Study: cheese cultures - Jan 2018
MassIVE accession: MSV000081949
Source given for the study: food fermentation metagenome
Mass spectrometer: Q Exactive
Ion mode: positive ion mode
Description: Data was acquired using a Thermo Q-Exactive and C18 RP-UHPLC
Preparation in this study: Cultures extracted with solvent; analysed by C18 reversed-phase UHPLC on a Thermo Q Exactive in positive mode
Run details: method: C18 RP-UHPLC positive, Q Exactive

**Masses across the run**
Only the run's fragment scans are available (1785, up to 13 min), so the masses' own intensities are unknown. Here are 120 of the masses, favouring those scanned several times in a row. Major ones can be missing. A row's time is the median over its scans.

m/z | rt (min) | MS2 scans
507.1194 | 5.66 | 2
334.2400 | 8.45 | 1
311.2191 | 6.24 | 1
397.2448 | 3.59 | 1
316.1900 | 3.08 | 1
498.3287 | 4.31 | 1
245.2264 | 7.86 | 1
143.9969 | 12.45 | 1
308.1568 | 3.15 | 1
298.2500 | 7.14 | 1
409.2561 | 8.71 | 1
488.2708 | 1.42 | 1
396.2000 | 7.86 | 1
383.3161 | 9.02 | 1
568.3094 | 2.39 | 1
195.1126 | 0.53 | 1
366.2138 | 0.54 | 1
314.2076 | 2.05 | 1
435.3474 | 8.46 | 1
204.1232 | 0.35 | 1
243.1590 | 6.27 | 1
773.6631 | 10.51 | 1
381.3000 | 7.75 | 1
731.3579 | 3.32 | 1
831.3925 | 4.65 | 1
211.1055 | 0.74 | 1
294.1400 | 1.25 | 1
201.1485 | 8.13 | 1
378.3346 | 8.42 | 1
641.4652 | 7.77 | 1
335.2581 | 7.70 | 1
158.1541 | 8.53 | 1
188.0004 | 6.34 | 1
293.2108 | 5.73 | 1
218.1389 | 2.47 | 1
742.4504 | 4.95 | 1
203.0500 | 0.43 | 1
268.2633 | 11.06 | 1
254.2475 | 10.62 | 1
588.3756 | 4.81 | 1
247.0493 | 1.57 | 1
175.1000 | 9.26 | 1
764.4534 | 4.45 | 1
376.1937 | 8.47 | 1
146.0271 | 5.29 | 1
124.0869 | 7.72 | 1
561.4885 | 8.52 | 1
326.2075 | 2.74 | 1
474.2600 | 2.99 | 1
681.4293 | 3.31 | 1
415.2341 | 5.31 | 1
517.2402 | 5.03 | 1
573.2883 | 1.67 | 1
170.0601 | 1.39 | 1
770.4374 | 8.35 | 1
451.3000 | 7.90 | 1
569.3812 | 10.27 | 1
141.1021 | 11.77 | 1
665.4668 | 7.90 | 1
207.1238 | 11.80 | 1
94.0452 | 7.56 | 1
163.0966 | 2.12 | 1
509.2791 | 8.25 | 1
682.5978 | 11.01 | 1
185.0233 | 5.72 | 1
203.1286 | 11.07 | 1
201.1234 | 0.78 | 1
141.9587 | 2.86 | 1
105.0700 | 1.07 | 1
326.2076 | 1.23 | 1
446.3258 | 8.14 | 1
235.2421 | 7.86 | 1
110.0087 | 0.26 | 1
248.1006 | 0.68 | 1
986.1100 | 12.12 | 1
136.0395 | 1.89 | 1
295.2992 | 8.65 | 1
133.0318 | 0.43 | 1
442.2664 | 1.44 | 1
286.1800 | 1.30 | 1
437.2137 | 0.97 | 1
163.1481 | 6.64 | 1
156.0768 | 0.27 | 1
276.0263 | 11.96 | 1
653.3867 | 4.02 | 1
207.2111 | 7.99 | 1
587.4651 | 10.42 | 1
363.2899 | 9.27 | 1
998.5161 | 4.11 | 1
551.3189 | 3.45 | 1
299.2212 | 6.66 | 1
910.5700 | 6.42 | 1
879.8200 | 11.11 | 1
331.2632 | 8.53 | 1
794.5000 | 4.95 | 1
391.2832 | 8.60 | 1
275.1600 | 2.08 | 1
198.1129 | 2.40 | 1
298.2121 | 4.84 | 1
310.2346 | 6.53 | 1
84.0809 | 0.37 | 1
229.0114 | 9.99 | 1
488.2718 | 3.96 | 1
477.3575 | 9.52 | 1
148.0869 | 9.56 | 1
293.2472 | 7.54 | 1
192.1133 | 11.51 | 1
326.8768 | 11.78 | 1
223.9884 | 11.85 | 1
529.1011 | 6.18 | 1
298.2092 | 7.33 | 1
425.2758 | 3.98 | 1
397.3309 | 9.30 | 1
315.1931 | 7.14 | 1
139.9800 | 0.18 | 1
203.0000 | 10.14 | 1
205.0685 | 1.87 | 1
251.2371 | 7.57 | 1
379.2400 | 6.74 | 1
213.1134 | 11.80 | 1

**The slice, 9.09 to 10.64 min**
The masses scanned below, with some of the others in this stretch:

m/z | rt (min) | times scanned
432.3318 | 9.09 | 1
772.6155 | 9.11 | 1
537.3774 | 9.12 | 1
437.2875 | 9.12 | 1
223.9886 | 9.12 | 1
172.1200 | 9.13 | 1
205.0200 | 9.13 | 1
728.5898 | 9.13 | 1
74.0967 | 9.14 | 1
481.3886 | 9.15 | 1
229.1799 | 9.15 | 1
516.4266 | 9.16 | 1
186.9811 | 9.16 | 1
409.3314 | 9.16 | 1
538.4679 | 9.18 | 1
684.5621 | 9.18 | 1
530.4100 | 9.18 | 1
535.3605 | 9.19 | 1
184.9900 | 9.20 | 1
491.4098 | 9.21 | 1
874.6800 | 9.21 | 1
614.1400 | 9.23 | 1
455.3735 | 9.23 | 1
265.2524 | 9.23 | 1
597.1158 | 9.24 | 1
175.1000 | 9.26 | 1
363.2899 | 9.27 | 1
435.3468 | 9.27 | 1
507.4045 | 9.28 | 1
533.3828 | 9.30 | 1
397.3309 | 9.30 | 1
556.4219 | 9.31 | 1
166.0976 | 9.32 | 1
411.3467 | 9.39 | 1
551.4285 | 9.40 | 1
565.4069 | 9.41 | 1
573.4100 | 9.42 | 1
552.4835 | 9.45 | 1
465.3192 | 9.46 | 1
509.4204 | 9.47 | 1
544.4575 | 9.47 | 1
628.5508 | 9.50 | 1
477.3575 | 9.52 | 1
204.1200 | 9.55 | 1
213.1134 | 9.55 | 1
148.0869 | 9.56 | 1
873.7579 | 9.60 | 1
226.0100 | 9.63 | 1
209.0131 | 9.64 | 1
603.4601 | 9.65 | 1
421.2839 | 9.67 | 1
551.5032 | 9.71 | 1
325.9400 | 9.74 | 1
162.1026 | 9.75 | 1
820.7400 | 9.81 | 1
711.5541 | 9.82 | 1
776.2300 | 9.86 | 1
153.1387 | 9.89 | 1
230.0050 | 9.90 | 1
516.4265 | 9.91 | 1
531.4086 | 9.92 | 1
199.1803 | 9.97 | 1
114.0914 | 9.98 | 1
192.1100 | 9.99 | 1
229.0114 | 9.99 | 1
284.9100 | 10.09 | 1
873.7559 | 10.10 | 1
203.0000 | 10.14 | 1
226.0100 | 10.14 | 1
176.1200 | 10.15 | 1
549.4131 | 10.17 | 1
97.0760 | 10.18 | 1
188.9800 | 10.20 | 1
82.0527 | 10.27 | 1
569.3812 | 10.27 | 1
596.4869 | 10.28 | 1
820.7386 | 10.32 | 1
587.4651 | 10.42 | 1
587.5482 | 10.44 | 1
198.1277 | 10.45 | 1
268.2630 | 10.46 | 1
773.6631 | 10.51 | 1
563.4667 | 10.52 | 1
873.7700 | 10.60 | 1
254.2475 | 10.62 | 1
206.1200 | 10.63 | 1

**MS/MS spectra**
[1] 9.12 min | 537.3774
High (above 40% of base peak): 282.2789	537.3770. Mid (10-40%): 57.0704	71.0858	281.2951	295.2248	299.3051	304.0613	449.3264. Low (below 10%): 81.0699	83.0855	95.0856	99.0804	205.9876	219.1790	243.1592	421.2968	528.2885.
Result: Low-mass fragments fit 99.0804 C6H11O+, 95.0856 C7H11+, 83.0855 C6H11+, 81.0699 C6H9+, 71.0858 C5H11+, 57.0704 C4H9+. No formula scored well. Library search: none.

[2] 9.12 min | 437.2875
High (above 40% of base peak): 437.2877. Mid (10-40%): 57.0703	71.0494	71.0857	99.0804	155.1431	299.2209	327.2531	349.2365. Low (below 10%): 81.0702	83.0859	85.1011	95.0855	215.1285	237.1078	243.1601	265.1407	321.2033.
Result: Ion formula probably C23H42NaO6+.
Assigned peaks:
  57.0703 = C4H9+
  71.0494 = C4H7O+
  71.0857 = C5H11+
  81.0702 = C6H9+
  83.0859 = C6H11+
  85.1011 = C6H13+
  95.0855 = C7H11+
  99.0804 = C6H11O+
  155.1431 = C10H19O+
  215.1285 = C11H19O4+
  243.1601 = C13H23O4+
  265.1407 = C13H22NaO4+
  299.2209 = C17H31O4+
  321.2033 = C17H30NaO4+
  327.2531 = C19H35O4+
  437.2877 = C23H42NaO6+ precursor

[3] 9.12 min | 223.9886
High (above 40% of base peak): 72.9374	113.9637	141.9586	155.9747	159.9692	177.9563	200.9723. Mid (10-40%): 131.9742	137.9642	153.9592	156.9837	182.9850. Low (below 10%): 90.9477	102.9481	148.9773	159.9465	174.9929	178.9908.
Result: Likely inorganic or metal-containing ion. Confidence 0.80.

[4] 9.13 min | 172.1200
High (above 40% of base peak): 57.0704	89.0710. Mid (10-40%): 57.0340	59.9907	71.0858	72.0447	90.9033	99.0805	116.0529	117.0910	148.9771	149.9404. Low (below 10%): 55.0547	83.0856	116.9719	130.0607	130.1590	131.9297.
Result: Low-mass fragments fit 117.0910 C6H13O2+, 99.0805 C6H11O+, 89.0710 C3H9N2O+. No formula scored well. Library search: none.

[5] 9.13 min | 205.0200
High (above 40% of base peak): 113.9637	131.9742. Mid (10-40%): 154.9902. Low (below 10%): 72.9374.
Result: Likely inorganic or metal-containing ion. Confidence 0.80.

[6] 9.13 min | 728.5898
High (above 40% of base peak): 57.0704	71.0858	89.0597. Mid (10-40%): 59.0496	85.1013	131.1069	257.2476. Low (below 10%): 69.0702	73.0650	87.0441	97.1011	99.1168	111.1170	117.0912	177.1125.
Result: Tentatively CCCCCCCCCCCCCCCCCCOCCOCCOCCOCCOCCOCCOCCOCCOCCOCCO or a related isomer (C38H78O11, [M+NH4]+). Confidence 0.67. Class: Organooxygen compounds.
Assigned peaks:
  57.0704 = C4H9+
  59.0496 = C3H7O+
  69.0702 = C5H9+
  71.0858 = C5H11+
  73.0650 = C4H9O+
  85.1013 = C6H13+
  87.0441 = C4H7O2+
  97.1011 = C7H13+
  99.1168 = C7H15+
  111.1170 = C8H15+
  117.0912 = C6H13O2+
  131.1069 = C7H15O2+
  257.2476 = C16H33O2+

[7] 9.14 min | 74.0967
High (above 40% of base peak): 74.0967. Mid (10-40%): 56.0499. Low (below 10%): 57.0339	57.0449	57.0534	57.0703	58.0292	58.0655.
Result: Ion formula probably C4H12N+.

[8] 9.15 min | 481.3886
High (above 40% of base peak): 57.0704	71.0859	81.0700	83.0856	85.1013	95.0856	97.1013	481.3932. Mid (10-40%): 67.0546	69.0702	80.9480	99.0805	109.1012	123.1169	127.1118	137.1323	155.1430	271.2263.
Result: Formula candidates: C29H53O5+, score 0.89. If C29H53O5+: assigned product ions: 271.2263 C16H31O3+, 155.1430 C10H19O+, 137.1323 C10H17+, 127.1118 C8H15O+, 123.1169 C9H15+, 109.1012 C8H13+, 99.0805 C6H11O+, 97.1013 C7H13+, 95.0856 C7H11+, 85.1013 C6H13+, 83.0856 C6H11+, 81.0700 C6H9+, 71.0859 C5H11+, 69.0702 C5H9+, 67.0546 C5H7+, 57.0704 C4H9+. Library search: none.

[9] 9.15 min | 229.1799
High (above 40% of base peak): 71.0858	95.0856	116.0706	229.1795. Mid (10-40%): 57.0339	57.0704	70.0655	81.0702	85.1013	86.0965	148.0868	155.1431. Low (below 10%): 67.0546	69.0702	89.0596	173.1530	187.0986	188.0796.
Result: Low-mass fragments fit 155.1431 C10H19O+, 95.0856 C7H11+, 89.0596 C4H9O2+, 85.1013 C6H13+, 81.0702 C6H9+, 71.0858 C5H11+, 69.0702 C5H9+, 67.0546 C5H7+, 57.0704 C4H9+, 57.0339 C3H5O+. No formula scored well. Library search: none.

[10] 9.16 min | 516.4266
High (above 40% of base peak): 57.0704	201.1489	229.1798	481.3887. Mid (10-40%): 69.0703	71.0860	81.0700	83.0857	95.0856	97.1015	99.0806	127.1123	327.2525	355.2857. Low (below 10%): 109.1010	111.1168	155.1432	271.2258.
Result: Likely formula C29H54O6 ([M+NH4]+, ion C29H58NO6+). Confidence 0.99. Class: Glycerolipids.
Assigned peaks:
  57.0704 = C4H9+
  69.0703 = C5H9+
  71.0860 = C5H11+
  81.0700 = C6H9+
  83.0857 = C6H11+
  95.0856 = C7H11+
  97.1015 = C7H13+
  99.0806 = C6H11O+
  109.1010 = C8H13+
  111.1168 = C8H15+
  127.1123 = C8H15O+
  155.1432 = C10H19O+
  201.1489 = C11H21O3+
  229.1798 = C13H25O3+
  271.2258 = C16H31O3+
  327.2525 = C19H35O4+
  355.2857 = C21H39O4+
  481.3887 = C29H53O5+ (loss of H2O + NH3)

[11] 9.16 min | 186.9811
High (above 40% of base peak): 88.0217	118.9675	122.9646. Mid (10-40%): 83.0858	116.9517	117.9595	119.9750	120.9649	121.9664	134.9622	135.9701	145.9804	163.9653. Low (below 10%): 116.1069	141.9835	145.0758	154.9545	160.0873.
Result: Likely inorganic or metal-containing ion. Confidence 0.80.

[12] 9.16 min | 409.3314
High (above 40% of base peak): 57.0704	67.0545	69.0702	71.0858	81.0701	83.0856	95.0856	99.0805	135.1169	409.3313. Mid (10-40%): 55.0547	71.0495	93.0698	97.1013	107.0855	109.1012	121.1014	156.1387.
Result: Likely formula C25H46O5 ([M+H-H2O]+, ion C25H45O4+). Confidence 0.81. Class: Glycerolipids.
Assigned peaks:
  55.0547 = C4H7+
  57.0704 = C4H9+
  67.0545 = C5H7+
  69.0702 = C5H9+
  71.0495 = C4H7O+
  71.0858 = C5H11+
  81.0701 = C6H9+
  83.0856 = C6H11+
  93.0698 = C7H9+
  95.0856 = C7H11+
  97.1013 = C7H13+
  99.0805 = C6H11O+
  107.0855 = C8H11+
  109.1012 = C8H13+
  121.1014 = C9H13+
  135.1169 = C10H15+
  409.3313 = C25H45O4+ precursor

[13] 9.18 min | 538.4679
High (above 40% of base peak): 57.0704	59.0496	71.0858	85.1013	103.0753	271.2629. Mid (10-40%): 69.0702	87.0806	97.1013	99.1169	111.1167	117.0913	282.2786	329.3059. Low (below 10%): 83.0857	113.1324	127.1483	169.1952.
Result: Tentatively CCCCCCCCCCCCCOCC(C)OCC(C)OCC(C)OCC(C)OCCOCCO or a related isomer (C29H60O7, [M+NH4]+). Confidence 0.51. Class: Organooxygen compounds.
Assigned peaks:
  57.0704 = C4H9+
  59.0496 = C3H7O+
  69.0702 = C5H9+
  71.0858 = C5H11+
  83.0857 = C6H11+
  85.1013 = C6H13+
  87.0806 = C5H11O+
  97.1013 = C7H13+
  99.1169 = C7H15+
  103.0753 = C5H11O2+
  111.1167 = C8H15+
  113.1324 = C8H17+
  117.0913 = C6H13O2+
  127.1483 = C9H19+
  169.1952 = C12H25+
  271.2629 = C17H35O2+
  282.2786 = C18H36NO+

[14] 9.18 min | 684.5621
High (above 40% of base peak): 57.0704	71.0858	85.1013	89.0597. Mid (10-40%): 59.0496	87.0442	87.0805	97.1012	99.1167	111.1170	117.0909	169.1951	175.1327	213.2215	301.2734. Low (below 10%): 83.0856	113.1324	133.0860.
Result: Likely formula C36H74O10 ([M+NH4]+, ion C36H78NO10+). Confidence 0.96. Class: Organooxygen compounds.
Assigned peaks:
  57.0704 = C4H9+
  59.0496 = C3H7O+
  71.0858 = C5H11+
  83.0856 = C6H11+
  85.1013 = C6H13+
  87.0442 = C4H7O2+
  87.0805 = C5H11O+
  97.1012 = C7H13+
  99.1167 = C7H15+
  111.1170 = C8H15+
  113.1324 = C8H17+
  117.0909 = C6H13O2+
  169.1951 = C12H25+
  175.1327 = C9H19O3+
  213.2215 = C14H29O+
  301.2734 = C18H37O3+
Structure candidates for C36H74O10 [M+NH4]+, most likely first:
  0.23 CCCCCCCCCCCCOCC(C)OCC(C)OCC(C)OCC(C)OCC(C)OCC(C)OCCOCCOCCO
  0.06 CCCCCCCCCCCCCCCCCCOCCOCCOCCOCCOCCOCCOCCOCCOCCO
  0.04 CCCCCCCCCCCCCCOCC(C)OCC(C)OCC(C)OCC(C)OCCOCCOCCOCCOCCO
  0.67 other

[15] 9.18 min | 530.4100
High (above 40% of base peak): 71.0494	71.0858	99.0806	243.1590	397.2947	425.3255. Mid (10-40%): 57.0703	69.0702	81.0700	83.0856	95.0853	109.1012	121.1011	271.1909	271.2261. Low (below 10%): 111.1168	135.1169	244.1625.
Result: Low-mass fragments fit 135.1169 C10H15+, 121.1011 C9H13+, 111.1168 C8H15+, 109.1012 C8H13+, 99.0806 C6H11O+, 95.0853 C7H11+, 83.0856 C6H11+, 81.0700 C6H9+, 71.0858 C5H11+, 71.0494 C4H7O+, 69.0702 C5H9+, 57.0703 C4H9+. No formula scored well. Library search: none.

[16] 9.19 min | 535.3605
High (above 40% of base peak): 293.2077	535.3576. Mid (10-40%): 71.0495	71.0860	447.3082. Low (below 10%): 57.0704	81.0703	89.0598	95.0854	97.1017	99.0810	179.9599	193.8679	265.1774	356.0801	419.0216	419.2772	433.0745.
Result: Low-mass fragments fit 99.0810 C6H11O+, 97.1017 C7H13+, 95.0854 C7H11+, 89.0598 C4H9O2+, 81.0703 C6H9+, 71.0860 C5H11+, 71.0495 C4H7O+, 57.0704 C4H9+. Formula candidates: C29H52NaO7+, score 0.48. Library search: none.

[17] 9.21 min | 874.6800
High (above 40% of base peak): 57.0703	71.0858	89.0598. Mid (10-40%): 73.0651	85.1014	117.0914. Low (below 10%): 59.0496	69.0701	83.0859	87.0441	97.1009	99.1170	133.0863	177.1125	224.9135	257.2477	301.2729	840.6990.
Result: Low-mass fragments fit 133.0863 C6H13O3+, 117.0914 C6H13O2+, 99.1170 C7H15+, 97.1009 C7H13+, 89.0598 C4H9O2+, 87.0441 C4H7O2+, 85.1014 C6H13+, 73.0651 C4H9O+, 71.0858 C5H11+, 69.0701 C5H9+, 59.0496 C3H7O+, 57.0703 C4H9+. Commonly read as 89.0598 (polyethylene glycol unit), though other structures fit. No formula scored well. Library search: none.

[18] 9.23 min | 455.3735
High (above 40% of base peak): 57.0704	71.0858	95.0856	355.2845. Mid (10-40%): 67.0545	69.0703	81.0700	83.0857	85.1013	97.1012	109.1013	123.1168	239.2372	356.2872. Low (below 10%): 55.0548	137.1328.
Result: Formula candidates: C27H51O5+, score 0.90. The first would be C27H50O5 as [M+H]+. If C27H51O5+: fragments: 355.2845 C21H39O4+, 239.2372 C16H31O+, 137.1328 C10H17+, 123.1168 C9H15+, 109.1013 C8H13+, 97.1012 C7H13+, 95.0856 C7H11+, 85.1013 C6H13+, 83.0857 C6H11+, 81.0700 C6H9+, 71.0858 C5H11+, 69.0703 C5H9+, 67.0545 C5H7+, 57.0704 C4H9+, 55.0548 C4H7+. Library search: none.

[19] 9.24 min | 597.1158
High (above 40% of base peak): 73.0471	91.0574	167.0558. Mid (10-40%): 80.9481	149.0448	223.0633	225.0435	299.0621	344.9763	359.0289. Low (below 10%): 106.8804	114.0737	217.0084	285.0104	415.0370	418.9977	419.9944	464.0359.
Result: Likely siloxane background ion. Confidence 0.95.

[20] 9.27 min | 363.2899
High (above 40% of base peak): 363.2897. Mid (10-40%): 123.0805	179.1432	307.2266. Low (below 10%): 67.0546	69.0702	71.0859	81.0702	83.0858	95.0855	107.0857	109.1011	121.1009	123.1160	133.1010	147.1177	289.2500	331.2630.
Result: Tentatively methyl 11-(3,4-dimethyl-5-pentylfuran-2-yl)undec-10-enoate, CCCCCc1oc(C=CCCCCCCCCC(=O)OC)c(C)c1C or a related isomer (C23H38O3, [M+H]+). Confidence 0.55. Class: Fatty Acyls.
Assigned peaks:
  67.0546 = C5H7+
  69.0702 = C5H9+
  71.0859 = C5H11+
  81.0702 = C6H9+
  83.0858 = C6H11+
  95.0855 = C7H11+
  107.0857 = C8H11+
  109.1011 = C8H13+
  121.1009 = C9H13+
  123.0805 = C8H11O+
  123.1160 = C9H15+
  133.1010 = C10H13+
  147.1177 = C11H15+
  179.1432 = C12H19O+
  307.2266 = C19H31O3+ (loss of C4H8)
  331.2630 = C22H35O2+ (loss of CH4O)
  363.2897 = C23H39O3+ precursor

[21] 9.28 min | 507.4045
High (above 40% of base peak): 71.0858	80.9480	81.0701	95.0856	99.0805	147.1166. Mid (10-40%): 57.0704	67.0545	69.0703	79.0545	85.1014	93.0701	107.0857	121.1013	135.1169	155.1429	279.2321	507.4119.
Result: Ion formula probably C31H55O5+.
Assigned peaks:
  57.0704 = C4H9+
  67.0545 = C5H7+
  69.0703 = C5H9+
  71.0858 = C5H11+
  79.0545 = C6H7+
  81.0701 = C6H9+
  85.1014 = C6H13+
  93.0701 = C7H9+
  95.0856 = C7H11+
  99.0805 = C6H11O+
  107.0857 = C8H11+
  121.1013 = C9H13+
  135.1169 = C10H15+
  147.1166 = C11H15+
  155.1429 = C10H19O+
  279.2321 = C18H31O2+

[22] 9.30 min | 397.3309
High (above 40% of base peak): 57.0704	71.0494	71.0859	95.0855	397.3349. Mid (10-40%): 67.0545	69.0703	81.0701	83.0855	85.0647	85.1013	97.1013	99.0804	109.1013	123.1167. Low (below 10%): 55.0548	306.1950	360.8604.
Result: Formula candidates: C24H45O4+, score 0.90. The first would be C24H44O4 as [M+H]+. If C24H45O4+: fragment formulas: 123.1167 C9H15+, 109.1013 C8H13+, 99.0804 C6H11O+, 97.1013 C7H13+, 95.0855 C7H11+, 85.1013 C6H13+, 85.0647 C5H9O+, 83.0855 C6H11+, 81.0701 C6H9+, 71.0859 C5H11+, 71.0494 C4H7O+, 69.0703 C5H9+, 67.0545 C5H7+, 57.0704 C4H9+, 55.0548 C4H7+. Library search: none.

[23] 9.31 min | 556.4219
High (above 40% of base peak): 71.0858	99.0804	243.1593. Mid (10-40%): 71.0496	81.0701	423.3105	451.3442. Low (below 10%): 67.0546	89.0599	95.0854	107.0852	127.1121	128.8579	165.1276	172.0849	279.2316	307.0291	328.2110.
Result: Formula candidates: C31H58NO7+, score 0.52. If C31H58NO7+: assigned product ions: 423.3105 C25H43O5+, 328.2110 C17H30NO5+, 279.2316 C18H31O2+, 243.1593 C13H23O4+, 165.1276 C11H17O+, 127.1121 C8H15O+, 107.0852 C8H11+, 99.0804 C6H11O+, 95.0854 C7H11+, 81.0701 C6H9+, 71.0858 C5H11+, 71.0496 C4H7O+, 67.0546 C5H7+. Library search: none.

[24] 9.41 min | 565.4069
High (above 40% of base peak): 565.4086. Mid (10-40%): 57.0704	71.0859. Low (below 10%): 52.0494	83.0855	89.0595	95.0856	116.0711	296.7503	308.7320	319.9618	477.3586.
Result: Low-mass fragments fit 116.0711 C5H10NO2+, 95.0856 C7H11+, 89.0595 C4H9O2+, 83.0855 C6H11+, 71.0859 C5H11+, 57.0704 C4H9+. Commonly read as 89.0595 (polyethylene glycol unit), though other structures fit. No formula scored well. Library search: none.

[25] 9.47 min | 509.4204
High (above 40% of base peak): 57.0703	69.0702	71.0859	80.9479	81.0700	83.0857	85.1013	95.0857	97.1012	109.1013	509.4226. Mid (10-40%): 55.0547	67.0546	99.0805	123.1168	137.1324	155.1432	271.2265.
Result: Likely formula C31H58O6 ([M+H-H2O]+, ion C31H57O5+). Confidence 0.93. Class: Glycerolipids.
Assigned peaks:
  55.0547 = C4H7+
  57.0703 = C4H9+
  67.0546 = C5H7+
  69.0702 = C5H9+
  71.0859 = C5H11+
  81.0700 = C6H9+
  83.0857 = C6H11+
  85.1013 = C6H13+
  95.0857 = C7H11+
  97.1012 = C7H13+
  99.0805 = C6H11O+
  109.1013 = C8H13+
  123.1168 = C9H15+
  137.1324 = C10H17+
  155.1432 = C10H19O+
  271.2265 = C16H31O3+
  509.4226 = C31H57O5+ precursor

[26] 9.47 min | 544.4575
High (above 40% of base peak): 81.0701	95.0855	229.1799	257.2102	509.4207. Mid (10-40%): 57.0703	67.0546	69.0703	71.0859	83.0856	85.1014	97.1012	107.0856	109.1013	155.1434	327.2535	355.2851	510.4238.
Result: Comes out with scan 25, and the two masses fit one molecule, C31H58O6, as [M+H-H2O]+ there and [M+NH4]+ here. So this ion is probably C31H62NO6+.
Assigned peaks:
  57.0703 = C4H9+
  67.0546 = C5H7+
  69.0703 = C5H9+
  71.0859 = C5H11+
  81.0701 = C6H9+
  83.0856 = C6H11+
  85.1014 = C6H13+
  95.0855 = C7H11+
  97.1012 = C7H13+
  107.0856 = C8H11+
  109.1013 = C8H13+
  155.1434 = C10H19O+
  229.1799 = C13H25O3+
  257.2102 = C15H29O3+
  327.2535 = C19H35O4+
  355.2851 = C21H39O4+
  509.4207 = C31H57O5+ (loss of H2O + NH3)

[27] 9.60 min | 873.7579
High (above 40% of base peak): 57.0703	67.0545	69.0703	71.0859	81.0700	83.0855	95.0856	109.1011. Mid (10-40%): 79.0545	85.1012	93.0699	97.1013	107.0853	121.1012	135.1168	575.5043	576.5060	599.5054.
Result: Low-mass fragments fit 135.1168 C10H15+, 121.1012 C9H13+, 109.1011 C8H13+, 107.0853 C8H11+, 97.1013 C7H13+, 95.0856 C7H11+, 93.0699 C7H9+, 85.1012 C6H13+, 83.0855 C6H11+, 81.0700 C6H9+, 79.0545 C6H7+, 71.0859 C5H11+, 69.0703 C5H9+, 67.0545 C5H7+, 57.0703 C4H9+. No formula scored well. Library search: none.

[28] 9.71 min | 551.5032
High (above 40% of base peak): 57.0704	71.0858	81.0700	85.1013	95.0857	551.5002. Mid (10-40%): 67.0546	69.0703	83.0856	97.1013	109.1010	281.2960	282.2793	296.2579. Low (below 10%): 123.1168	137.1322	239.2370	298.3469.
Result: Ion formula probably C35H67O4+.
Assigned peaks:
  57.0704 = C4H9+
  67.0546 = C5H7+
  69.0703 = C5H9+
  71.0858 = C5H11+
  81.0700 = C6H9+
  83.0856 = C6H11+
  85.1013 = C6H13+
  95.0857 = C7H11+
  97.1013 = C7H13+
  109.1010 = C8H13+
  123.1168 = C9H15+
  137.1322 = C10H17+
  239.2370 = C16H31O+
  551.5002 = C35H67O4+ precursor

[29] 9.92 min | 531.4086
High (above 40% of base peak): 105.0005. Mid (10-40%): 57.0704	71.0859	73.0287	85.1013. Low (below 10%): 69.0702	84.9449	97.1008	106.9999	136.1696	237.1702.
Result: Likely CCCCCCCCCCCCOC(=O)CCSCCC(=O)OCCCCCCC(O)CCCCC or a close isomer (C30H58O5S, [M+H]+). Confidence 0.84. Class: Carboxylic acids and derivatives.
Assigned peaks:
  57.0704 = C4H9+
  69.0702 = C5H9+
  71.0859 = C5H11+
  73.0287 = C3H5O2+
  85.1013 = C6H13+
  97.1008 = C7H13+
  105.0005 = C3H5O2S+
  237.1702 = C11H25O5+

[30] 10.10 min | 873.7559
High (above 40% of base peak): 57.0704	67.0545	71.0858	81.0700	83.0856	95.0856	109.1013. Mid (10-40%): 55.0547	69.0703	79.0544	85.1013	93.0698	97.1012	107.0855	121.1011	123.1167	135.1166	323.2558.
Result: Ion formula probably C55H101O7+.
Assigned peaks:
  55.0547 = C4H7+
  57.0704 = C4H9+
  67.0545 = C5H7+
  69.0703 = C5H9+
  71.0858 = C5H11+
  79.0544 = C6H7+
  81.0700 = C6H9+
  83.0856 = C6H11+
  85.1013 = C6H13+
  93.0698 = C7H9+
  95.0856 = C7H11+
  97.1012 = C7H13+
  107.0855 = C8H11+
  109.1013 = C8H13+
  121.1011 = C9H13+
  123.1167 = C9H15+
  135.1166 = C10H15+

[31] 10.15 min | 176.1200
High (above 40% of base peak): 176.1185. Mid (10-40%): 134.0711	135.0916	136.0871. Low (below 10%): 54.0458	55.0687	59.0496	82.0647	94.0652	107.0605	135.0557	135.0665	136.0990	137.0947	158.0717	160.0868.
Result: Low-mass fragments fit 160.0868 C9H10N3+, 136.0871 C7H10N3+, 135.0916 C8H11N2+, 134.0711 C7H8N3+, 107.0605 C6H7N2+, 94.0652 C6H8N+. No formula scored well. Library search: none.

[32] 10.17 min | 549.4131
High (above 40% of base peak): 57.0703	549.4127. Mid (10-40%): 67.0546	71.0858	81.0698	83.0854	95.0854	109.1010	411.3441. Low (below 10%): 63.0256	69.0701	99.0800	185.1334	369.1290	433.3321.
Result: Ion formula probably C31H58NaO6+.
Assigned peaks:
  57.0703 = C4H9+
  67.0546 = C5H7+
  69.0701 = C5H9+
  71.0858 = C5H11+
  81.0698 = C6H9+
  83.0854 = C6H11+
  95.0854 = C7H11+
  99.0800 = C6H11O+
  109.1010 = C8H13+
  185.1334 = C14H17+
  411.3441 = C23H48NaO4+
  549.4127 = C31H58NaO6+ precursor

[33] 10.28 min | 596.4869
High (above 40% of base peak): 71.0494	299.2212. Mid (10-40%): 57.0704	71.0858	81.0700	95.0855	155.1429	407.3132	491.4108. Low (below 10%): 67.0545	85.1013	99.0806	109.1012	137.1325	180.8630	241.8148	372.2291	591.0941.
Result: Ion formula probably C35H66NO6+.
Assigned peaks:
  57.0704 = C4H9+
  67.0545 = C5H7+
  71.0494 = C4H7O+
  71.0858 = C5H11+
  81.0700 = C6H9+
  85.1013 = C6H13+
  95.0855 = C7H11+
  99.0806 = C6H11O+
  109.1012 = C8H13+
  137.1325 = C10H17+
  155.1429 = C10H19O+
  299.2212 = C17H31O4+
  491.4108 = C31H55O4+

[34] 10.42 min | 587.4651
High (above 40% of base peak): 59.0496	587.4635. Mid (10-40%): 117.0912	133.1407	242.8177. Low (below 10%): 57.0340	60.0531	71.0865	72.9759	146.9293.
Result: Low-mass fragments fit 117.0912 C6H13O2+, 59.0496 C3H7O+, 57.0340 C3H5O+. Formula candidates: C37H63O5+, score 0.11. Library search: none.

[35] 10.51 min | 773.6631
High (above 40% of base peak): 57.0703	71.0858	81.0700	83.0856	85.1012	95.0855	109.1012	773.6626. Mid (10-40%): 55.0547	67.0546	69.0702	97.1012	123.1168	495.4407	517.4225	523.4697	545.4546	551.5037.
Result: Ion formula probably C47H90NaO6+.
Assigned peaks:
  55.0547 = C4H7+
  57.0703 = C4H9+
  67.0546 = C5H7+
  69.0702 = C5H9+
  71.0858 = C5H11+
  81.0700 = C6H9+
  83.0856 = C6H11+
  85.1012 = C6H13+
  95.0855 = C7H11+
  97.1012 = C7H13+
  109.1012 = C8H13+
  123.1168 = C9H15+
  517.4225 = C31H58NaO4+
  523.4697 = C31H64NaO4+
  545.4546 = C33H62NaO4+
  773.6626 = C47H90NaO6+ precursor

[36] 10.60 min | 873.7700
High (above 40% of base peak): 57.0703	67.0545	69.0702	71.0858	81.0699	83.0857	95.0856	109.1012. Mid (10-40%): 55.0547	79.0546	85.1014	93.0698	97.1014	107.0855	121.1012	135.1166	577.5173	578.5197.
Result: Low-mass fragments fit 135.1166 C10H15+, 121.1012 C9H13+, 109.1012 C8H13+, 107.0855 C8H11+, 97.1014 C7H13+, 95.0856 C7H11+, 93.0698 C7H9+, 85.1014 C6H13+, 83.0857 C6H11+, 81.0699 C6H9+, 79.0546 C6H7+, 71.0858 C5H11+, 69.0702 C5H9+, 67.0545 C5H7+, 57.0703 C4H9+, 55.0547 C4H7+. No formula scored well. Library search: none.

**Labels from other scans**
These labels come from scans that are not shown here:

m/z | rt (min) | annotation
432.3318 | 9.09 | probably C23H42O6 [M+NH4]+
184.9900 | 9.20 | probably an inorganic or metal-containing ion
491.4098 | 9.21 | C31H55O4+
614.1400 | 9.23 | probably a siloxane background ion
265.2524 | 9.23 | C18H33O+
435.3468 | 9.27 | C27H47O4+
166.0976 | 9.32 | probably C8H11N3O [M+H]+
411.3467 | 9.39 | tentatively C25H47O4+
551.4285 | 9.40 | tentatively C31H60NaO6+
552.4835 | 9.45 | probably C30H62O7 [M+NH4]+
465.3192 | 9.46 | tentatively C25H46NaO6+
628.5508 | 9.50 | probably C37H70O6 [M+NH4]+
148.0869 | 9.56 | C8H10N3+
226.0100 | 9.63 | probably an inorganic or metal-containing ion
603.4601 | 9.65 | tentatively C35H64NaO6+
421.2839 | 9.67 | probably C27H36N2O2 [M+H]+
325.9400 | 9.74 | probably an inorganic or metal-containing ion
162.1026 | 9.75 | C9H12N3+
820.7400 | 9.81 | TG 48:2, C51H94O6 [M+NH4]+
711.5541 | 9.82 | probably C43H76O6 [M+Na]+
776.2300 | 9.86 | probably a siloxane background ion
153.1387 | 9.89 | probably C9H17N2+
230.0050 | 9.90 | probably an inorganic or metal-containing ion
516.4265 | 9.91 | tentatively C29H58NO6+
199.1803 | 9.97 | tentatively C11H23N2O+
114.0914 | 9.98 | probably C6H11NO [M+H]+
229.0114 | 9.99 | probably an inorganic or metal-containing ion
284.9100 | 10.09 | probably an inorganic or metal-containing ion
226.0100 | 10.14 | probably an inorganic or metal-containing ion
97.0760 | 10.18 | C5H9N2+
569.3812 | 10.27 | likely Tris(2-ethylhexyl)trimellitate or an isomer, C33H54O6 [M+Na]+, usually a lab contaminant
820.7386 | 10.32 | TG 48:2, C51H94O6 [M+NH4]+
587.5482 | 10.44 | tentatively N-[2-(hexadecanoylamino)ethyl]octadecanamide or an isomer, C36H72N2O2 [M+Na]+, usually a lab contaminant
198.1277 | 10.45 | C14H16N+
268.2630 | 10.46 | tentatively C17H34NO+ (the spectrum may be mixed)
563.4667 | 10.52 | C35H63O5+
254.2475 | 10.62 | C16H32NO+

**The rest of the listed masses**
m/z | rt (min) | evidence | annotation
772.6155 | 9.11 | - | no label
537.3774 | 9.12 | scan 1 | no label
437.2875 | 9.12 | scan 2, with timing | probably [M+Na]+ of the molecule that gives 432.3318 (C23H42O6)
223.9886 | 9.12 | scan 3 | probably an inorganic or metal-containing ion
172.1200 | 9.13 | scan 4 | no label
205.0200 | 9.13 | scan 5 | probably an inorganic or metal-containing ion
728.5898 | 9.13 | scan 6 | tentatively CCCCCCCCCCCCCCCCCCOCCOCCOCCOCCOCCOCCOCCOCCOCCOCCO or an isomer, C38H78O11 [M+NH4]+, usually a lab contaminant
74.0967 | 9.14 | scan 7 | tentatively C4H12N+
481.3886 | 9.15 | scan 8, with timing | probably [M+H-H2O]+ of the molecule that gives 516.4266 (C29H54O6)
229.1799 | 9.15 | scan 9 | no label
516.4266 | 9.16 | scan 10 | probably C29H54O6 [M+NH4]+
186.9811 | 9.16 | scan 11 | probably an inorganic or metal-containing ion
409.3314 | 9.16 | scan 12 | probably C25H46O5 [M+H-H2O]+
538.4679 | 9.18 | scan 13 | tentatively CCCCCCCCCCCCCOCC(C)OCC(C)OCC(C)OCC(C)OCCOCCO or an isomer, C29H60O7 [M+NH4]+, usually a lab contaminant
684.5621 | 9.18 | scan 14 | probably C36H74O10 [M+NH4]+
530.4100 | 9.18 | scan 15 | no label
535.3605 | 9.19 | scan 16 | no label
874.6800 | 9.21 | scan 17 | no label
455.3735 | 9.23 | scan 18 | no label
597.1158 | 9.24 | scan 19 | probably a siloxane background ion
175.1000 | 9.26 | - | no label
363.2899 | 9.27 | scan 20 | tentatively methyl 11-(3,4-dimethyl-5-pentylfuran-2-yl)undec-10-enoate or an isomer, C23H38O3 [M+H]+
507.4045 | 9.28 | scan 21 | tentatively C31H55O5+
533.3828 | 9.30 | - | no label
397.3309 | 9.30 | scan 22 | no label
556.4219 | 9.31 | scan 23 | no label
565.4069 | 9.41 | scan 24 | no label
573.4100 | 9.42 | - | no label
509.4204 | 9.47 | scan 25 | probably C31H58O6 [M+H-H2O]+
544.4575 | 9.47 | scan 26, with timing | probably [M+NH4]+ of the molecule that gives 509.4204 (C31H58O6)
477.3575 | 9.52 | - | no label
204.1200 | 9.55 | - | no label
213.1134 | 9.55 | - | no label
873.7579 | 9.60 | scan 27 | no label
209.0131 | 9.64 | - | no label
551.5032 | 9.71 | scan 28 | tentatively C35H67O4+
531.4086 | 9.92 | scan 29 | likely CCCCCCCCCCCCOC(=O)CCSCCC(=O)OCCCCCCC(O)CCCCC or an isomer, C30H58O5S [M+H]+, usually a lab contaminant
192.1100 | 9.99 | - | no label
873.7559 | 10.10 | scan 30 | tentatively C55H101O7+
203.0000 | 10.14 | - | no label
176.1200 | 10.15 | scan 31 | no label
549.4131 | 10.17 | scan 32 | tentatively C31H58NaO6+
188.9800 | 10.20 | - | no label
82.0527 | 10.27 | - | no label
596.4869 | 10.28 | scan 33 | tentatively C35H66NO6+
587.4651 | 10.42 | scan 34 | no label
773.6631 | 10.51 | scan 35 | tentatively C47H90NaO6+
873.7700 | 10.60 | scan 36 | no label
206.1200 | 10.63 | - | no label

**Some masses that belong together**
- At 9.09 min, 2 masses probably come from one molecule, C23H42O6: 432.3318 [M+NH4]+ and 437.2875 [M+Na]+.
- At 9.16 min, 2 masses probably come from one molecule, C29H54O6: 516.4266 [M+NH4]+ and 481.3886 [M+H-H2O]+.
- At 9.47 min, 2 masses probably come from one molecule, C31H58O6: 509.4204 [M+H-H2O]+ and 544.4575 [M+NH4]+.